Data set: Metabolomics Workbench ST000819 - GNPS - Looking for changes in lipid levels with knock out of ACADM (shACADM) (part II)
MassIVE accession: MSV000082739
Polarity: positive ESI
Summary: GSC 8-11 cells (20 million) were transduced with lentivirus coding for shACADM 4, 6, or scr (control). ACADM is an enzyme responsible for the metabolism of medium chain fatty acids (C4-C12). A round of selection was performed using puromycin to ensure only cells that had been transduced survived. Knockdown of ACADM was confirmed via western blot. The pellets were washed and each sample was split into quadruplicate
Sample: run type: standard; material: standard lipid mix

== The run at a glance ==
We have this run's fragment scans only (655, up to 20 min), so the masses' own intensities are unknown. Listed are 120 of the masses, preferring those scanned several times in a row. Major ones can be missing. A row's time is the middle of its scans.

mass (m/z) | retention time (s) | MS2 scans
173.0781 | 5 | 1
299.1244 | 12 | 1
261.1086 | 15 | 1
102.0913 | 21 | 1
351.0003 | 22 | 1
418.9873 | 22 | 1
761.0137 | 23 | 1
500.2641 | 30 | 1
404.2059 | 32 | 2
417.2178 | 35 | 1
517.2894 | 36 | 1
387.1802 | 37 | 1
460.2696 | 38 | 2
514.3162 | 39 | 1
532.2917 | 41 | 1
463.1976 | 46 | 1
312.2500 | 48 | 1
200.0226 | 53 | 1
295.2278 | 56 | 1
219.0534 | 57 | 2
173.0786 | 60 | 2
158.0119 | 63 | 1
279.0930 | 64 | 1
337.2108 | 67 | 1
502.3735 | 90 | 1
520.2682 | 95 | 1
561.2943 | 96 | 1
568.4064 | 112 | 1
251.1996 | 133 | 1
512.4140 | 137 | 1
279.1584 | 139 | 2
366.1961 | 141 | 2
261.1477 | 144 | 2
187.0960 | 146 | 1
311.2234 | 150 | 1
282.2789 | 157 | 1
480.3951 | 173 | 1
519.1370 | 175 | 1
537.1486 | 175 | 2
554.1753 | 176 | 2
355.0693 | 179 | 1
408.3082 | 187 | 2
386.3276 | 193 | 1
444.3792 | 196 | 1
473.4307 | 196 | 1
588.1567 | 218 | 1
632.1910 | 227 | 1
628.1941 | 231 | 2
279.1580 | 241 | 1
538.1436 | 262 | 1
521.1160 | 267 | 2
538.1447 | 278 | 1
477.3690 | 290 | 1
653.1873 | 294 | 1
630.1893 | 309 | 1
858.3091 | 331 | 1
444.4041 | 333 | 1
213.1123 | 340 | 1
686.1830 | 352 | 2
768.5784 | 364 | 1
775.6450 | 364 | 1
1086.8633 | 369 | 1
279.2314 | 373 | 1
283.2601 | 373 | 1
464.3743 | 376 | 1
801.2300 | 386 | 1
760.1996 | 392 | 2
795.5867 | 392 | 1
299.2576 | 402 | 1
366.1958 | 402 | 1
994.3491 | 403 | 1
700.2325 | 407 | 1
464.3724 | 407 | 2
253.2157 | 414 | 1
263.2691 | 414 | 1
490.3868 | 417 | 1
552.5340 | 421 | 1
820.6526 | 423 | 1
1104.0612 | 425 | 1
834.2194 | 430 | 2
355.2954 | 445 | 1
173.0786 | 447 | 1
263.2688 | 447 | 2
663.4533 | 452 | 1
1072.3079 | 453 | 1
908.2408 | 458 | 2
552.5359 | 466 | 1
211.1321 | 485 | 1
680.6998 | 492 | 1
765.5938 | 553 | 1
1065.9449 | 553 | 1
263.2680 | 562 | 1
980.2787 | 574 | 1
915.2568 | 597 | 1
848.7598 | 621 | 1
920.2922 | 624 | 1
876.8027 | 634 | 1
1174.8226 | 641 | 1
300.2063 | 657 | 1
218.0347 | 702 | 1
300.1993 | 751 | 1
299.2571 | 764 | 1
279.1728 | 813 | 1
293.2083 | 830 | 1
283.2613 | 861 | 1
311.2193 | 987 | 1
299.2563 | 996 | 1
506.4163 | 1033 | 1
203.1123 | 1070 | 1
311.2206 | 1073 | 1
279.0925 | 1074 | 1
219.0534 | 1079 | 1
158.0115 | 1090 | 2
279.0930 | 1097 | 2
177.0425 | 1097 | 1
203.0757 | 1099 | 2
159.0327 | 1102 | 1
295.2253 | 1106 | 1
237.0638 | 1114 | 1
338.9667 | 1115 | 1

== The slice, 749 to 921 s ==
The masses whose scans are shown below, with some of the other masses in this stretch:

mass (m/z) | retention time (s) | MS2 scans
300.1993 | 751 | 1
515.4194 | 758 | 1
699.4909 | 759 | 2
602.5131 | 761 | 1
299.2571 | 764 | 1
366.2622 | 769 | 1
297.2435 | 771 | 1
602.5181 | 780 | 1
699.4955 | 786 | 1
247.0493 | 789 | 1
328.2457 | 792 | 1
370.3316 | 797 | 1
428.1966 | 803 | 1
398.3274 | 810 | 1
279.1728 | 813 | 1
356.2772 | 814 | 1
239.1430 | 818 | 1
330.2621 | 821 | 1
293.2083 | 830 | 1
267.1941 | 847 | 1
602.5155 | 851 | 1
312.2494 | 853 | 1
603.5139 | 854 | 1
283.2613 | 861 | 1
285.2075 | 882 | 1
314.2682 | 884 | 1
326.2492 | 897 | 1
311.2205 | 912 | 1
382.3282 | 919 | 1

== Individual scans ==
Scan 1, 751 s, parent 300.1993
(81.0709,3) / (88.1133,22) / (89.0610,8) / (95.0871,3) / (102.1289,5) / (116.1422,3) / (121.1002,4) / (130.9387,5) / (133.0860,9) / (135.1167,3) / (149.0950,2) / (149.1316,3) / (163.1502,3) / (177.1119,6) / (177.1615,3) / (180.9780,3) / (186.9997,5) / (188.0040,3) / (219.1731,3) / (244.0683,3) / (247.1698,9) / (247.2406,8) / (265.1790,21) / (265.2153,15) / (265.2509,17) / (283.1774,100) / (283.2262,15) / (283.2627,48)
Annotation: Composition C12H30NO7+; not identified further. Class: Organooxygen compounds.

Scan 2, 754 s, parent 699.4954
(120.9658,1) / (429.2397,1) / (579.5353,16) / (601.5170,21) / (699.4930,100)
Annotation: C37H73NaO8P+; most likely C37H73O8P as [M+Na]+. No structure assigned. Class: Glycerophospholipids.

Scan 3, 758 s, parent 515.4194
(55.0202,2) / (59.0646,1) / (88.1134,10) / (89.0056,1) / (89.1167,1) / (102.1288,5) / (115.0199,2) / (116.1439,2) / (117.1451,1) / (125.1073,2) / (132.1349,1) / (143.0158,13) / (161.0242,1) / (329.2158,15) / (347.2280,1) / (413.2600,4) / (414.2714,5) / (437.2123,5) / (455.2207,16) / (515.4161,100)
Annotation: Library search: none. No formula scored well. Fragments with one fitting formula: 125.1073 C7H13N2+, 116.1439 C7H18N+, 102.1288 C6H16N+.

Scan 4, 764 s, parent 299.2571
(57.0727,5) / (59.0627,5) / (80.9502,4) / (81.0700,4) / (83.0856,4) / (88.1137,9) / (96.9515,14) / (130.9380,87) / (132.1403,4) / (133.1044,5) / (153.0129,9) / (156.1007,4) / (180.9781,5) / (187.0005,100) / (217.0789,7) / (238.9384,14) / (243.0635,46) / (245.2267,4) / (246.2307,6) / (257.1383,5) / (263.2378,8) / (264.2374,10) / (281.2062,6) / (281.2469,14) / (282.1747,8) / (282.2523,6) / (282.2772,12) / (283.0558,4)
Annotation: Ion formula probably C18H35O3+. This spectrum alone may not be enough to confirm it. Much of the strong signal is not assigned to this ion.

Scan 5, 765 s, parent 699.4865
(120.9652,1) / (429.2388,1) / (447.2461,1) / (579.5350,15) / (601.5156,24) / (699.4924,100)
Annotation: C37H73NaO8P+; most likely C37H73O8P as [M+Na]+. No structure assigned. Class: Glycerophospholipids.

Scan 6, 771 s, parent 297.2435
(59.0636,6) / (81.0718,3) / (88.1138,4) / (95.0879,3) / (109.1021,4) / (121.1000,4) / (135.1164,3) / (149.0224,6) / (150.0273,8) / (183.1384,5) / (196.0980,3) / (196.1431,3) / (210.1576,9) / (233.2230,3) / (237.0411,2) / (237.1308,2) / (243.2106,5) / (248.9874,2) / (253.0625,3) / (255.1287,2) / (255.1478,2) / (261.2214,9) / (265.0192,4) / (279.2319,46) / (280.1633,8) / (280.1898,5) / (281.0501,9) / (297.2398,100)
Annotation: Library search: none. Candidate ion formulas, none certain: C18H33O3+ 0.81. If right, neutral C18H32O3, [M+H]+. If C18H33O3+: fragments: 279.2319 C18H31O2+, 261.2214 C18H29O+, 243.2106 C18H27+, 183.1384 C11H19O2+, 121.1000 C9H13+, 109.1021 C8H13+. Mass differences fit H2O to 279.2319, 2 H2O to 261.2214, 3 H2O to 243.2106.

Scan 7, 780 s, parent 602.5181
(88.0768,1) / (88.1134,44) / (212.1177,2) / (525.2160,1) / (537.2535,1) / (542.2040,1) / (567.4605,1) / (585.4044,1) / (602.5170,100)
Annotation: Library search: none. Candidate ion formulas, none certain: C38H68NO4+ 0.17. Fragments with one fitting formula: 88.1134 C5H14N+.

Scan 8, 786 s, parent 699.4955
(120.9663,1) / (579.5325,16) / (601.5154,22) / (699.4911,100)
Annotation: Assigned ions: 601.5154 C37H70NaO4+, 579.5325 C35H72NaO4+. C37H73NaO8P+; most likely C37H73O8P as [M+Na]+. No structure assigned. Class: Glycerophospholipids.

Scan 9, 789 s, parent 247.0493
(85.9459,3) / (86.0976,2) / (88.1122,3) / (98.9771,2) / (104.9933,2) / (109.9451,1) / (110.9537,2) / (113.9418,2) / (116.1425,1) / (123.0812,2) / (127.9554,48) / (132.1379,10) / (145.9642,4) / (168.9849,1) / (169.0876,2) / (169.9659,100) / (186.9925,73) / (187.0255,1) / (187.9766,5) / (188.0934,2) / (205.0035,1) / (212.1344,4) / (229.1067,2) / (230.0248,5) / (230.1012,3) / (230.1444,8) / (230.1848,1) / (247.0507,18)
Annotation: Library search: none. Candidate ion formulas, none certain: C7H11N4O4S+ 0.47.

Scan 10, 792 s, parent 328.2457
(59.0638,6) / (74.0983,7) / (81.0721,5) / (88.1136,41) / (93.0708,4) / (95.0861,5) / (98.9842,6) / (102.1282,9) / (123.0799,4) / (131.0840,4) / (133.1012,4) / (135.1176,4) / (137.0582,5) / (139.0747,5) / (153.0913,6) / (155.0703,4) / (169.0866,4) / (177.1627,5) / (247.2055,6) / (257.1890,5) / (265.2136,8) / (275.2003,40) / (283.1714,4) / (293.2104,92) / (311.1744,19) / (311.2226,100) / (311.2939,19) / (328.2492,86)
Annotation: Assigned product ions: 311.2226 C18H31O4+, 293.2104 C18H29O3+, 275.2003 C18H27O2+, 153.0913 C9H13O2+. Ion formula probably C18H34NO4+.

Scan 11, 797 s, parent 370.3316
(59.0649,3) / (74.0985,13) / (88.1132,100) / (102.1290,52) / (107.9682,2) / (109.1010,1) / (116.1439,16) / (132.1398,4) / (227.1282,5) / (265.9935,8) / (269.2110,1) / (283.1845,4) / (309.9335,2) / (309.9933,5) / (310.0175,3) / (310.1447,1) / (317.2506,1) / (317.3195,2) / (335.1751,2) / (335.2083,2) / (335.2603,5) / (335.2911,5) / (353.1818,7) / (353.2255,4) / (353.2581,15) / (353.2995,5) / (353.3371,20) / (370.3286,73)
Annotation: Composition C22H44NO3+; not identified further.

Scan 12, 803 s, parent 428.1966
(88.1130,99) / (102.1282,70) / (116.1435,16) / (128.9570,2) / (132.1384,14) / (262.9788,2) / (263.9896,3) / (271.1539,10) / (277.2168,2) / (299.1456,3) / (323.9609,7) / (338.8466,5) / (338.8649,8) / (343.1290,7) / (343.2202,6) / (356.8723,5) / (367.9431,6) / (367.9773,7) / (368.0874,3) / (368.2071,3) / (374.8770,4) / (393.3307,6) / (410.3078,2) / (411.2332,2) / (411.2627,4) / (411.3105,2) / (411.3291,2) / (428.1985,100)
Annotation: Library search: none. No formula scored well. Fragments with one fitting formula: 132.1384 C7H18NO+, 116.1435 C7H18N+, 102.1282 C6H16N+, 88.1130 C5H14N+.

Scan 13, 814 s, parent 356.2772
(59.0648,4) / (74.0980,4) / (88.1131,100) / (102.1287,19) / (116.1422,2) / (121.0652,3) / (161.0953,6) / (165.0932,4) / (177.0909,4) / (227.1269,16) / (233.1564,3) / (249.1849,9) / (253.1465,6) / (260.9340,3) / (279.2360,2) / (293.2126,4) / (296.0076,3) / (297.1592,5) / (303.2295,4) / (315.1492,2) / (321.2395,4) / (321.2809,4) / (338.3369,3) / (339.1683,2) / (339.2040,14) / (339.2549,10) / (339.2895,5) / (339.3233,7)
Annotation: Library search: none. Candidate ion formulas, none certain: C20H38NO4+ 0.55. Fragments with one fitting formula: 102.1287 C6H16N+, 88.1131 C5H14N+.

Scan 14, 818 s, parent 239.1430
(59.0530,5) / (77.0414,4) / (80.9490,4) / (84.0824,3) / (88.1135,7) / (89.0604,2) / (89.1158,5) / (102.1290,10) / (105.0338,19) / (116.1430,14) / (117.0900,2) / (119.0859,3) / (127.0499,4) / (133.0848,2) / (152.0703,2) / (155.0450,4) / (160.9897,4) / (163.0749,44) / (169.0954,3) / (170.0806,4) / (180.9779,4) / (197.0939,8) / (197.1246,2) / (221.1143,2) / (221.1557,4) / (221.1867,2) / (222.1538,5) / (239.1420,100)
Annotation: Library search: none. No formula scored well. Fragments with one fitting formula: 119.0859 C9H11+, 116.1430 C7H18N+, 102.1290 C6H16N+.

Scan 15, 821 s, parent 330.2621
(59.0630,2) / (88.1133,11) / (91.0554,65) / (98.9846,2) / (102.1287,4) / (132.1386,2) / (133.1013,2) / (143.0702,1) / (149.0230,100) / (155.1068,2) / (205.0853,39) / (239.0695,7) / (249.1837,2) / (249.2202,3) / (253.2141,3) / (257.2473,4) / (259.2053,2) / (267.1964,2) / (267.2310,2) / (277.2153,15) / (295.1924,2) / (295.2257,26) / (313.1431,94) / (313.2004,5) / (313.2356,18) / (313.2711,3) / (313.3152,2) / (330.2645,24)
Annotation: Ion formula probably C18H36NO4+. This ion alone may not settle the call.

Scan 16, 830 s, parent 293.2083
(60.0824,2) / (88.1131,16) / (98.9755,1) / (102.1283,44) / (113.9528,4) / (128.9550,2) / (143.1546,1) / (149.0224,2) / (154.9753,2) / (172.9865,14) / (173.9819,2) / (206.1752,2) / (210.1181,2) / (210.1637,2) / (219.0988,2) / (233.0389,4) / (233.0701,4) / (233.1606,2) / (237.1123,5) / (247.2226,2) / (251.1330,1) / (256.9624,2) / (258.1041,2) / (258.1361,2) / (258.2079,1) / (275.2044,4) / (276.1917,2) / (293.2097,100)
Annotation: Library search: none. No formula scored well. Fragments with one fitting formula: 102.1283 C6H16N+, 88.1131 C5H14N+.

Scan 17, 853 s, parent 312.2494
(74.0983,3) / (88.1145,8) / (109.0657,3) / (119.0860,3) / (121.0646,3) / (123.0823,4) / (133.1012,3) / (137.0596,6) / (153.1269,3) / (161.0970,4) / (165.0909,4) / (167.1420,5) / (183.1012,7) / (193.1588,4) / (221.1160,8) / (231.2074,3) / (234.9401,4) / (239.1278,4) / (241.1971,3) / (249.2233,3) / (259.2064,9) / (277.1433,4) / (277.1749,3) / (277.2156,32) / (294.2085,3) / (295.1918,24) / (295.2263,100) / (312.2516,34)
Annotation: Assigned product ions: 295.2263 C18H31O3+, 277.2156 C18H29O2+, 259.2064 C18H27O+, 183.1012 C10H15O3+. Ion formula probably C18H34NO3+.

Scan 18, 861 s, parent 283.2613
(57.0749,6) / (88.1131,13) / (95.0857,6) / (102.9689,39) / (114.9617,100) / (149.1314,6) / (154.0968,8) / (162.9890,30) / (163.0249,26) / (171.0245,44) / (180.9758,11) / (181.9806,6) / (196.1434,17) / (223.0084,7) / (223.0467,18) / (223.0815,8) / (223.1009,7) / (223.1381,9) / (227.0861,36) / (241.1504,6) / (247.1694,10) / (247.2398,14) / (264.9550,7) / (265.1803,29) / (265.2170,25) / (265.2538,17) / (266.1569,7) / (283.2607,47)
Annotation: Fragments: 265.2538 C18H33O+, 247.2398 C18H31+, 149.1314 C11H17+, 95.0857 C7H11+. Ion formula probably C18H35O2+.

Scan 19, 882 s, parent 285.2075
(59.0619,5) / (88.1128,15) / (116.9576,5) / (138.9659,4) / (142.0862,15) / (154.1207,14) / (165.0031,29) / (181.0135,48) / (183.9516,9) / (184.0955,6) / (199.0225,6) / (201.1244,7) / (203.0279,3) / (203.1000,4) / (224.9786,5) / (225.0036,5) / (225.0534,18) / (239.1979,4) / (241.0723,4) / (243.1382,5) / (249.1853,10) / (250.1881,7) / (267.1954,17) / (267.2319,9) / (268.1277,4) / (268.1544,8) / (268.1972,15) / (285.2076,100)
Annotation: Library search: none. No formula scored well. Mass differences fit 2 H2O to 249.1853. Fragments with one fitting formula: 88.1128 C5H14N+.

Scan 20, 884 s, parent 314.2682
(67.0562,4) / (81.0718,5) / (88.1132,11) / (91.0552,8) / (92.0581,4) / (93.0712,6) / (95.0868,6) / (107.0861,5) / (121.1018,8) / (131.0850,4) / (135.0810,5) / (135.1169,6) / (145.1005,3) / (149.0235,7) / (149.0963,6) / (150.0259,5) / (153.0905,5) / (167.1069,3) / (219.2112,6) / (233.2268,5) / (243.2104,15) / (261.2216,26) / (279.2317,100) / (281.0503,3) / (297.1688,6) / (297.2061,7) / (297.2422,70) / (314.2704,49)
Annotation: C18H36NO3+; most likely C18H32O3 as [M+NH4]+. No structure assigned.

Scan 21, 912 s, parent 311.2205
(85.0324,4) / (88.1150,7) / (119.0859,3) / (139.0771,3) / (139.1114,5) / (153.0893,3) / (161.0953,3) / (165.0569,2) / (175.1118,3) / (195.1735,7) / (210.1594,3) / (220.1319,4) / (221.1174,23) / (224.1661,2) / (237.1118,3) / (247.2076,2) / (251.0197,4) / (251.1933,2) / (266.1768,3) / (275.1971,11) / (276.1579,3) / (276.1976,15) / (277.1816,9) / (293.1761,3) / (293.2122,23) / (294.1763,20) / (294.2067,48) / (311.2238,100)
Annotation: Ion formula probably C18H31O4+.

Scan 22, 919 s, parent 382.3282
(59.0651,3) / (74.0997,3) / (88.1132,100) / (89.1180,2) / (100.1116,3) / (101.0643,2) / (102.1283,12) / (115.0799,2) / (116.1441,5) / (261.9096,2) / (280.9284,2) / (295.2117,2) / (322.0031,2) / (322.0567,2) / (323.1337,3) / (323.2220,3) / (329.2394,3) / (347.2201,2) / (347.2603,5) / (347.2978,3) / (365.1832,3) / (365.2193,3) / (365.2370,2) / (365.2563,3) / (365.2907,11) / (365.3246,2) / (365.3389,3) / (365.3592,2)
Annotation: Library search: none. Candidate ion formulas, none certain: C23H44NO3+ 0.33. Fragments with one fitting formula: 116.1441 C7H18N+, 102.1283 C6H16N+, 88.1132 C5H14N+.

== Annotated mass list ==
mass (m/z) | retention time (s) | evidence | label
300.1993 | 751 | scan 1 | C12H30NO7+
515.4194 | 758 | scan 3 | no label
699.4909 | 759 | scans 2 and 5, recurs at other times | probably C37H73O8P [M+Na]+ (perhaps background, or a peak's tail)
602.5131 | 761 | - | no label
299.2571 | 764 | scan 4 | tentatively C18H35O3+ (the spectrum may be mixed)
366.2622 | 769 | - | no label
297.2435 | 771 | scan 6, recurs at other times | no label (perhaps background, or a peak's tail)
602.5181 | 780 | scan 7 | no label
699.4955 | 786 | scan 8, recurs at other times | probably C37H73O8P [M+Na]+ (perhaps background, or a peak's tail)
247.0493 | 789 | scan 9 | no label
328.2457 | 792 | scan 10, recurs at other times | tentatively C18H34NO4+ (perhaps background, or a peak's tail)
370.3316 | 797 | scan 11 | C22H44NO3+
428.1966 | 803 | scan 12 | no label
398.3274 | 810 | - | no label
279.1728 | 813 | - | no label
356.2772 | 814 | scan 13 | no label
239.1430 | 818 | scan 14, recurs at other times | no label (perhaps background, or a peak's tail)
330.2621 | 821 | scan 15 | tentatively C18H36NO4+
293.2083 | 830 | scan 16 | no label
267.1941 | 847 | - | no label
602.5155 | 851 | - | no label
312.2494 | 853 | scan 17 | tentatively C18H34NO3+
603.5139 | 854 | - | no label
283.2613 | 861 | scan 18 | tentatively C18H35O2+
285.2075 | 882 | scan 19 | no label
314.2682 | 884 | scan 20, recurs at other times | probably C18H32O3 [M+NH4]+ (perhaps background, or a peak's tail)
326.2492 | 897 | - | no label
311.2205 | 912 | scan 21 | tentatively C18H31O4+
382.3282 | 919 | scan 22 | no label